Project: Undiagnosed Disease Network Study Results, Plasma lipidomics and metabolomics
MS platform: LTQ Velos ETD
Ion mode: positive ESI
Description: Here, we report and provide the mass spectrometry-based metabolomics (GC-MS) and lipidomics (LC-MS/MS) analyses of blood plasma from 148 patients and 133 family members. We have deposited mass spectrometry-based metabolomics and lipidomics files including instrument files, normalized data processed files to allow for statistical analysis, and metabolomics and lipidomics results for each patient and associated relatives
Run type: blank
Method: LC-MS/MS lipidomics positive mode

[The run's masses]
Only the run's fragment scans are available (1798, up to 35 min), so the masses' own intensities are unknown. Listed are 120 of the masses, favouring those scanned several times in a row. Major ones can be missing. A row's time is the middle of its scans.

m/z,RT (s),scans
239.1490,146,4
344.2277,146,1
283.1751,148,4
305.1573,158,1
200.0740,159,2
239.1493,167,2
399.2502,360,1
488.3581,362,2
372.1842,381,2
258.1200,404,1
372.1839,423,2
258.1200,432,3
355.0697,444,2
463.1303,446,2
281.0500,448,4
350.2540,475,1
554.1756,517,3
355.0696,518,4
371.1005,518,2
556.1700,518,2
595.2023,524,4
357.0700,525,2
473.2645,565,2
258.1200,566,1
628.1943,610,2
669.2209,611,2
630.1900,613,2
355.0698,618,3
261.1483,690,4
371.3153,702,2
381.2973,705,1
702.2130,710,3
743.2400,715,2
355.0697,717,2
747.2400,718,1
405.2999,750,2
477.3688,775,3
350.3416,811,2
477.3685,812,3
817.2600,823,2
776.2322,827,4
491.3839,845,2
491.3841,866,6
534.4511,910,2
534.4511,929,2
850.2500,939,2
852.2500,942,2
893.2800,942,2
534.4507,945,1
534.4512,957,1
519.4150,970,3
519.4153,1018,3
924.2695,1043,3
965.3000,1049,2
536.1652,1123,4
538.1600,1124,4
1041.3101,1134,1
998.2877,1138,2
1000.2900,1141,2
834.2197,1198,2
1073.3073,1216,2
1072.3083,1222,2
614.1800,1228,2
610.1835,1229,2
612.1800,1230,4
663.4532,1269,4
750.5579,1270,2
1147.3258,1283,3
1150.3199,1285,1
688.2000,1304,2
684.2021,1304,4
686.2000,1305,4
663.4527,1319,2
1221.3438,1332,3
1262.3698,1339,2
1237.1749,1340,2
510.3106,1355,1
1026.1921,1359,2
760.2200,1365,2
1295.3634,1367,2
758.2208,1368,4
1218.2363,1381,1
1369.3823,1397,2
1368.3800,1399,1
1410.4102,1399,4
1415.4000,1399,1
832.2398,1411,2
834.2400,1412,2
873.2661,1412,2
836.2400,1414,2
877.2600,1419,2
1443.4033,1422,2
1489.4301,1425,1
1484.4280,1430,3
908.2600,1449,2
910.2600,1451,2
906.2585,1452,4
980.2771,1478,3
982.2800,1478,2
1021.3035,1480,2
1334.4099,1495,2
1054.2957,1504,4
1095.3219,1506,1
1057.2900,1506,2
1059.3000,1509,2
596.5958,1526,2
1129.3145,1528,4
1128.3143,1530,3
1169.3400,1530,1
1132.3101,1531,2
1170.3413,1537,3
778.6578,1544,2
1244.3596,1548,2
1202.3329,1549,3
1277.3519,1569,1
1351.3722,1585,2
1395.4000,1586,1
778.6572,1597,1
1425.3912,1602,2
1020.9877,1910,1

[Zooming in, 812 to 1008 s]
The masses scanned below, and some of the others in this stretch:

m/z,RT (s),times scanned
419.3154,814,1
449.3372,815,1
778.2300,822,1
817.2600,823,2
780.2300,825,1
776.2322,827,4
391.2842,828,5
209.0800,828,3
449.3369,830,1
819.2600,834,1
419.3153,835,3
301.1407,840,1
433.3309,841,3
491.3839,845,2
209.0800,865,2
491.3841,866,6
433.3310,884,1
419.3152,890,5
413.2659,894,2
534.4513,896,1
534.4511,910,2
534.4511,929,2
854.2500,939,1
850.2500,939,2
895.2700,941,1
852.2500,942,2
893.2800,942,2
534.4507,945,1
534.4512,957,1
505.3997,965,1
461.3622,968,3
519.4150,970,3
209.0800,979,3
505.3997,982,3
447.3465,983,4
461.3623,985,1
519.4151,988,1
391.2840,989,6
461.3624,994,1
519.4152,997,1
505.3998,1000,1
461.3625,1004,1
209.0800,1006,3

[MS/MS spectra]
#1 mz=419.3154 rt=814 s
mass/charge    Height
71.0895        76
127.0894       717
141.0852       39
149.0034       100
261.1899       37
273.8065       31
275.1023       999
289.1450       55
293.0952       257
The ion is C26H43O4+. This scan alone may not settle the call. Some main peaks are unassigned, so the spectrum may be mixed.

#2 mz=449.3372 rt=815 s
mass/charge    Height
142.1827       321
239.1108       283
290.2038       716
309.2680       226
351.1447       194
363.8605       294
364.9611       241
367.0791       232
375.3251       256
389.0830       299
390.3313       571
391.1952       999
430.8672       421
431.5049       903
Ion formula probably C26H45N2O4+. This scan alone may not settle the call. Some main peaks are unassigned, so the spectrum may be mixed.

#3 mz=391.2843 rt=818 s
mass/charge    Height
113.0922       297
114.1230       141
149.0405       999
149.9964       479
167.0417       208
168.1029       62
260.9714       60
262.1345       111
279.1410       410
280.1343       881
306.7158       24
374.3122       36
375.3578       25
Ion formula probably C24H39O4+. This scan alone may not settle the call. Some main peaks are unassigned, so the spectrum may be mixed.

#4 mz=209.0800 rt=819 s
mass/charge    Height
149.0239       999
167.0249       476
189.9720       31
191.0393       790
Likely formula C11H12O4 ([M+H]+, ion C11H13O4+). Some main peaks are unassigned, so the spectrum may be mixed.

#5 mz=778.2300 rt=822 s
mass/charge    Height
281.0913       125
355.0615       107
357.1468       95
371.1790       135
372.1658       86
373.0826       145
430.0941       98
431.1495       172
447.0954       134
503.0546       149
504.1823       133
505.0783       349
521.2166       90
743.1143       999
Likely siloxane background ion. This scan alone may not settle the call.

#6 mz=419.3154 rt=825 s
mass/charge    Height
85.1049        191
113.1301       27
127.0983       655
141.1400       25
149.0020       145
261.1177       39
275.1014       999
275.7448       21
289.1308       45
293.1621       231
The ion is C26H43O4+. This scan alone may not settle the call. Some main peaks are unassigned, so the spectrum may be mixed.

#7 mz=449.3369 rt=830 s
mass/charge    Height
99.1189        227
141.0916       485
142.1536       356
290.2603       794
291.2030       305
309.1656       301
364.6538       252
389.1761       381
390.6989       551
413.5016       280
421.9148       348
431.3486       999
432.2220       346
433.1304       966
Ion formula probably C26H45N2O4+. This scan alone may not settle the call. Some main peaks are unassigned, so the spectrum may be mixed.

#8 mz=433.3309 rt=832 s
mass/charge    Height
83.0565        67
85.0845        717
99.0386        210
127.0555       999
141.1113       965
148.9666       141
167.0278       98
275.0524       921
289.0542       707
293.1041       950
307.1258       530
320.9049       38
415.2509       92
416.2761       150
Ion formula probably C27H45O4+. This scan alone may not settle the call. Some main peaks are unassigned, so the spectrum may be mixed.

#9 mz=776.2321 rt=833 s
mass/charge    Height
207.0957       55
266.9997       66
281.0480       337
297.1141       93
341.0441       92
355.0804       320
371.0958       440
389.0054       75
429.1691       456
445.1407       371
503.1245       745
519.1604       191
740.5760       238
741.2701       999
Likely siloxane background ion. This scan alone may not settle the call.

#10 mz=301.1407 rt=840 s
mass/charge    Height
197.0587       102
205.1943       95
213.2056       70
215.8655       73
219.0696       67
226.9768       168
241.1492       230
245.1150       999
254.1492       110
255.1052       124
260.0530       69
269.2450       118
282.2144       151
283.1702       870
Ion formula probably C16H22NaO4+. Another ion of the same compound would help confirm this.

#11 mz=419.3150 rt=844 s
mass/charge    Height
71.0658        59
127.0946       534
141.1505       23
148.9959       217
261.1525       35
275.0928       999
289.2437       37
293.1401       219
Ion formula probably C26H43O4+. This scan alone may not settle the call. Some main peaks are unassigned, so the spectrum may be mixed.

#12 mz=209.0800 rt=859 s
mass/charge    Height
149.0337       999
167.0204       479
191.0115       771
Ion formula probably C11H13O4+. This scan alone may not settle the call. Some main peaks are unassigned, so the spectrum may be mixed.

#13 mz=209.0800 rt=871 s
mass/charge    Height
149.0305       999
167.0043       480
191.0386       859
Likely inorganic or metal-containing ion. This scan alone may not settle the call.

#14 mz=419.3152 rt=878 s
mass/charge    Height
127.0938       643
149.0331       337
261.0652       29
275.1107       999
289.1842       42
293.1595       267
Ion formula probably C26H43O4+. This scan alone may not settle the call. Some main peaks are unassigned, so the spectrum may be mixed.

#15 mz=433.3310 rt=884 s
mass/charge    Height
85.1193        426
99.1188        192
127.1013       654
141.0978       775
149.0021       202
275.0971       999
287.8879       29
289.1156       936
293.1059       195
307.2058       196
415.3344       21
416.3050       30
Ion formula probably C27H45O4+. This scan alone may not settle the call. Some main peaks are unassigned, so the spectrum may be mixed.

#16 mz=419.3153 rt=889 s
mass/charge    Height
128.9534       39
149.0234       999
The ion is C26H43O4+.
Structure candidates for C26H42O4 [M+H]+, most likely first: Diisononyl phthalate, CC(C)CCCCCCOC(=O)c1ccccc1C(=O)OCCCCCCC(C)C (15%); Octyl decyl phthalate, CCCCCCCCCCOC(=O)c1ccccc1C(=O)OCCCCCCCC (6%); Dinonyl phthalate, CCCCCCCCCOC(=O)c1ccccc1C(=O)OCCCCCCCCC (4%); something else (75%)
Peak assignments: 149.0234 C8H5O3+

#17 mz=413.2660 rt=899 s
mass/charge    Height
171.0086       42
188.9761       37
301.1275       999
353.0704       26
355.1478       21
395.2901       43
Ion formula probably C24H38NaO4+. Another ion of the same compound would help confirm this.

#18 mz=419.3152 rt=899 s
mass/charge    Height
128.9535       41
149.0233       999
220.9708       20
The ion is C26H43O4+.
Structure candidates for C26H42O4 [M+H]+, most likely first: Diisononyl phthalate, CC(C)CCCCCCOC(=O)c1ccccc1C(=O)OCCCCCCC(C)C (26%); CCCCC(C)COC(=O)c1ccccc1C(=O)OCCC(C)CC(C)CCCC (7%); Dinonyl phthalate, CCCCCCCCCOC(=O)c1ccccc1C(=O)OCCCCCCCCC (5%); Octyl decyl phthalate, CCCCCCCCCCOC(=O)c1ccccc1C(=O)OCCCCCCCC (5%); something else (57%)
Peak assignments: 149.0233 C8H5O3+

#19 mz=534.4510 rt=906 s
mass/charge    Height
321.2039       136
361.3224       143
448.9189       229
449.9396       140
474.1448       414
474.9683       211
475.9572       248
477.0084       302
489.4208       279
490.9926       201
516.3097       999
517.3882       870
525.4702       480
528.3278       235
Ion formula probably C33H60NO4+. This scan alone may not settle the call. Some main peaks are unassigned, so the spectrum may be mixed.

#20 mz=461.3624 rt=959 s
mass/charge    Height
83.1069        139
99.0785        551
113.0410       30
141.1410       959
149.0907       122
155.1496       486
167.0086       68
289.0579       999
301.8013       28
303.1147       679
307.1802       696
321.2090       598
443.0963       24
Ion formula probably C29H49O4+. This scan alone may not settle the call. Some main peaks are unassigned, so the spectrum may be mixed.

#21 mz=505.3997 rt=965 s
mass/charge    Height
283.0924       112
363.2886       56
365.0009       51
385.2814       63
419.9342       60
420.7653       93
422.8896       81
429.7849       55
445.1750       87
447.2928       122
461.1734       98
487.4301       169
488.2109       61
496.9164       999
Ion formula probably C30H53N2O4+. This scan alone may not settle the call. Some main peaks are unassigned, so the spectrum may be mixed.

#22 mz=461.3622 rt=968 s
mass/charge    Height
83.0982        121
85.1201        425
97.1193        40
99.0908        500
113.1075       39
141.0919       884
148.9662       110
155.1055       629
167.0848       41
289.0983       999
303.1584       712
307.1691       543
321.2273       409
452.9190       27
Ion formula probably C29H49O4+. This scan alone may not settle the call. Some main peaks are unassigned, so the spectrum may be mixed.

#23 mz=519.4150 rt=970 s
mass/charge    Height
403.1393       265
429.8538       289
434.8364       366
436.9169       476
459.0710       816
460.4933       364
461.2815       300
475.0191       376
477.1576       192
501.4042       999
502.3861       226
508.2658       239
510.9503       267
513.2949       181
Ion formula probably C31H55N2O4+. Some main peaks are unassigned, so the spectrum may be mixed.

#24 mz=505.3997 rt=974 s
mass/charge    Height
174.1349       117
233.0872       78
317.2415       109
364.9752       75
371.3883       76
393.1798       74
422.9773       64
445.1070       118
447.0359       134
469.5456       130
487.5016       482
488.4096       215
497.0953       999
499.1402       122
Ion formula probably C30H53N2O4+. This scan alone may not settle the call. Some main peaks are unassigned, so the spectrum may be mixed.

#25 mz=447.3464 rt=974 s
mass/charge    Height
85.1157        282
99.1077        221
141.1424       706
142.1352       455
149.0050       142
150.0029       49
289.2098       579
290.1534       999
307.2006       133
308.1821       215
Ion formula probably C28H47O4+. This scan alone may not settle the call. Some main peaks are unassigned, so the spectrum may be mixed.

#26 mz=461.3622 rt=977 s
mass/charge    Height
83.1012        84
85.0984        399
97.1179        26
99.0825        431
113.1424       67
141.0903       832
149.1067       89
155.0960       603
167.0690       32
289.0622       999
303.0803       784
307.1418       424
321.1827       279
Ion formula probably C29H49O4+. This scan alone may not settle the call. Some main peaks are unassigned, so the spectrum may be mixed.

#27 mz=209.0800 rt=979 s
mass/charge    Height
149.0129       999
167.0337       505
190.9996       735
Ion formula probably C11H13O4+. This scan alone may not settle the call. Some main peaks are unassigned, so the spectrum may be mixed.

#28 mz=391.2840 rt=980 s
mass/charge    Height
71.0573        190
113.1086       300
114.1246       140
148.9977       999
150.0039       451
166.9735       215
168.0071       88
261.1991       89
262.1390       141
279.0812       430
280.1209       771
Ion formula probably C24H39O4+. This scan alone may not settle the call. Some main peaks are unassigned, so the spectrum may be mixed.

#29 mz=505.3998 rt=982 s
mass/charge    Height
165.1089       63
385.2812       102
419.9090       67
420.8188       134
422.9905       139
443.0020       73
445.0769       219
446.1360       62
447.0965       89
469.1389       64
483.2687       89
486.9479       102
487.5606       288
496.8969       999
Ion formula probably C30H53N2O4+. This scan alone may not settle the call. Some main peaks are unassigned, so the spectrum may be mixed.

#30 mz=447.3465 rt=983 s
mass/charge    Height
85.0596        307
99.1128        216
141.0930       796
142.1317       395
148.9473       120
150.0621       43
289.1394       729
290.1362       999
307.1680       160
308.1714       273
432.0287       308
Ion formula probably C28H47O4+. This scan alone may not settle the call. Some main peaks are unassigned, so the spectrum may be mixed.

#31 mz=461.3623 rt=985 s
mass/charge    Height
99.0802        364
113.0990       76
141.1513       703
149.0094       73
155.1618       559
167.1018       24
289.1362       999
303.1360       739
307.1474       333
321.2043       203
Ion formula probably C29H49O4+. This scan alone may not settle the call. Some main peaks are unassigned, so the spectrum may be mixed.

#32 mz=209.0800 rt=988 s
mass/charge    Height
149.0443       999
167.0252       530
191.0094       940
Likely siloxane background ion.

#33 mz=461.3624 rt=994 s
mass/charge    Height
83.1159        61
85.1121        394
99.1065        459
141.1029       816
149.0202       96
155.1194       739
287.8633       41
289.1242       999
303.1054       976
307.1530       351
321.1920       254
Ion formula probably C29H49O4+. This scan alone may not settle the call. Some main peaks are unassigned, so the spectrum may be mixed.

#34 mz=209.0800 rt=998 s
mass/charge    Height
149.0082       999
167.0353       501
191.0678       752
Likely siloxane background ion. This scan alone may not settle the call.

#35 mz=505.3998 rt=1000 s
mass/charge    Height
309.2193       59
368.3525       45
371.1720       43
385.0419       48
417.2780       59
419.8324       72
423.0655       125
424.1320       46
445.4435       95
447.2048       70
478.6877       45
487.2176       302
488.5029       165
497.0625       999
Ion formula probably C30H53N2O4+. This scan alone may not settle the call. Some main peaks are unassigned, so the spectrum may be mixed.

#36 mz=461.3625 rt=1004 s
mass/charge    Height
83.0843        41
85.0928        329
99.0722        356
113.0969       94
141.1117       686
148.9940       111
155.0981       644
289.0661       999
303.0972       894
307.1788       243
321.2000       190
Ion formula probably C29H49O4+. This scan alone may not settle the call. Some main peaks are unassigned, so the spectrum may be mixed.

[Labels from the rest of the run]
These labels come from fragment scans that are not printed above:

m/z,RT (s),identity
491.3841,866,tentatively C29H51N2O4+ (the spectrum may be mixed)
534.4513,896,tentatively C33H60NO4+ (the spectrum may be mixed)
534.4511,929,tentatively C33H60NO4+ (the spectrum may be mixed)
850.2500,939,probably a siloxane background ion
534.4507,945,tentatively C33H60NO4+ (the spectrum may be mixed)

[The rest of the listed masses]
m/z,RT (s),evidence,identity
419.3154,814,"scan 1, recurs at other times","probably C26H43O4+ (the spectrum may be mixed) (perhaps background, or a peak's tail)"
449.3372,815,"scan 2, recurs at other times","tentatively C26H45N2O4+ (the spectrum may be mixed) (perhaps background, or a peak's tail)"
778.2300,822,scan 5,probably a siloxane background ion
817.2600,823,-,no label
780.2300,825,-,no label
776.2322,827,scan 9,probably a siloxane background ion
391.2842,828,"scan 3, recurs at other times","tentatively C24H39O4+ (the spectrum may be mixed) (perhaps background, or a peak's tail)"
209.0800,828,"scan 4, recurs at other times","probably C11H12O4 [M+H]+ (the spectrum may be mixed) (perhaps background, or a peak's tail)"
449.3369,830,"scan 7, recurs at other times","tentatively C26H45N2O4+ (the spectrum may be mixed) (perhaps background, or a peak's tail)"
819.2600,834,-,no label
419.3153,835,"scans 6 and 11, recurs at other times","probably C26H43O4+ (the spectrum may be mixed) (perhaps background, or a peak's tail)"
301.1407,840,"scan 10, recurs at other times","tentatively C16H22NaO4+ (perhaps background, or a peak's tail)"
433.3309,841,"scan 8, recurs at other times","tentatively C27H45O4+ (the spectrum may be mixed) (perhaps background, or a peak's tail)"
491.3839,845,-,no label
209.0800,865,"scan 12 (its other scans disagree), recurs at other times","tentatively C11H13O4+ (the spectrum may be mixed) (perhaps background, or a peak's tail)"
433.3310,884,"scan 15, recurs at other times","tentatively C27H45O4+ (the spectrum may be mixed) (perhaps background, or a peak's tail)"
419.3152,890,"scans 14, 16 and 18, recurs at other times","tentatively C26H43O4+ (the spectrum may be mixed) (perhaps background, or a peak's tail)"
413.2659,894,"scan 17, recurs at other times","tentatively C24H38NaO4+ (perhaps background, or a peak's tail)"
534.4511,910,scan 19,tentatively C33H60NO4+ (the spectrum may be mixed)
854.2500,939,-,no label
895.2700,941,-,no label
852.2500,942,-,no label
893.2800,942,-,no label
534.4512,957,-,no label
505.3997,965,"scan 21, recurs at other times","tentatively C30H53N2O4+ (the spectrum may be mixed) (perhaps background, or a peak's tail)"
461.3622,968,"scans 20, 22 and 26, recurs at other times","tentatively C29H49O4+ (the spectrum may be mixed) (perhaps background, or a peak's tail)"
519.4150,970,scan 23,tentatively C31H55N2O4+ (the spectrum may be mixed)
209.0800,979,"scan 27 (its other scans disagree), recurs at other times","tentatively C11H13O4+ (the spectrum may be mixed) (perhaps background, or a peak's tail)"
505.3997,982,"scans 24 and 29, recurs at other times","tentatively C30H53N2O4+ (the spectrum may be mixed) (perhaps background, or a peak's tail)"
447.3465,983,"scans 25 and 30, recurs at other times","tentatively C28H47O4+ (the spectrum may be mixed) (perhaps background, or a peak's tail)"
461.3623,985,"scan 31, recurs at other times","tentatively C29H49O4+ (the spectrum may be mixed) (perhaps background, or a peak's tail)"
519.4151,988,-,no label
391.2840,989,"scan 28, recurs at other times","tentatively C24H39O4+ (the spectrum may be mixed) (perhaps background, or a peak's tail)"
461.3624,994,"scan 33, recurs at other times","tentatively C29H49O4+ (the spectrum may be mixed) (perhaps background, or a peak's tail)"
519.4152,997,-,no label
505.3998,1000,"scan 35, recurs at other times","tentatively C30H53N2O4+ (the spectrum may be mixed) (perhaps background, or a peak's tail)"
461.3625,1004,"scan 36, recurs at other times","tentatively C29H49O4+ (the spectrum may be mixed) (perhaps background, or a peak's tail)"
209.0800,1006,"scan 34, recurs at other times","probably a siloxane background ion (perhaps background, or a peak's tail)"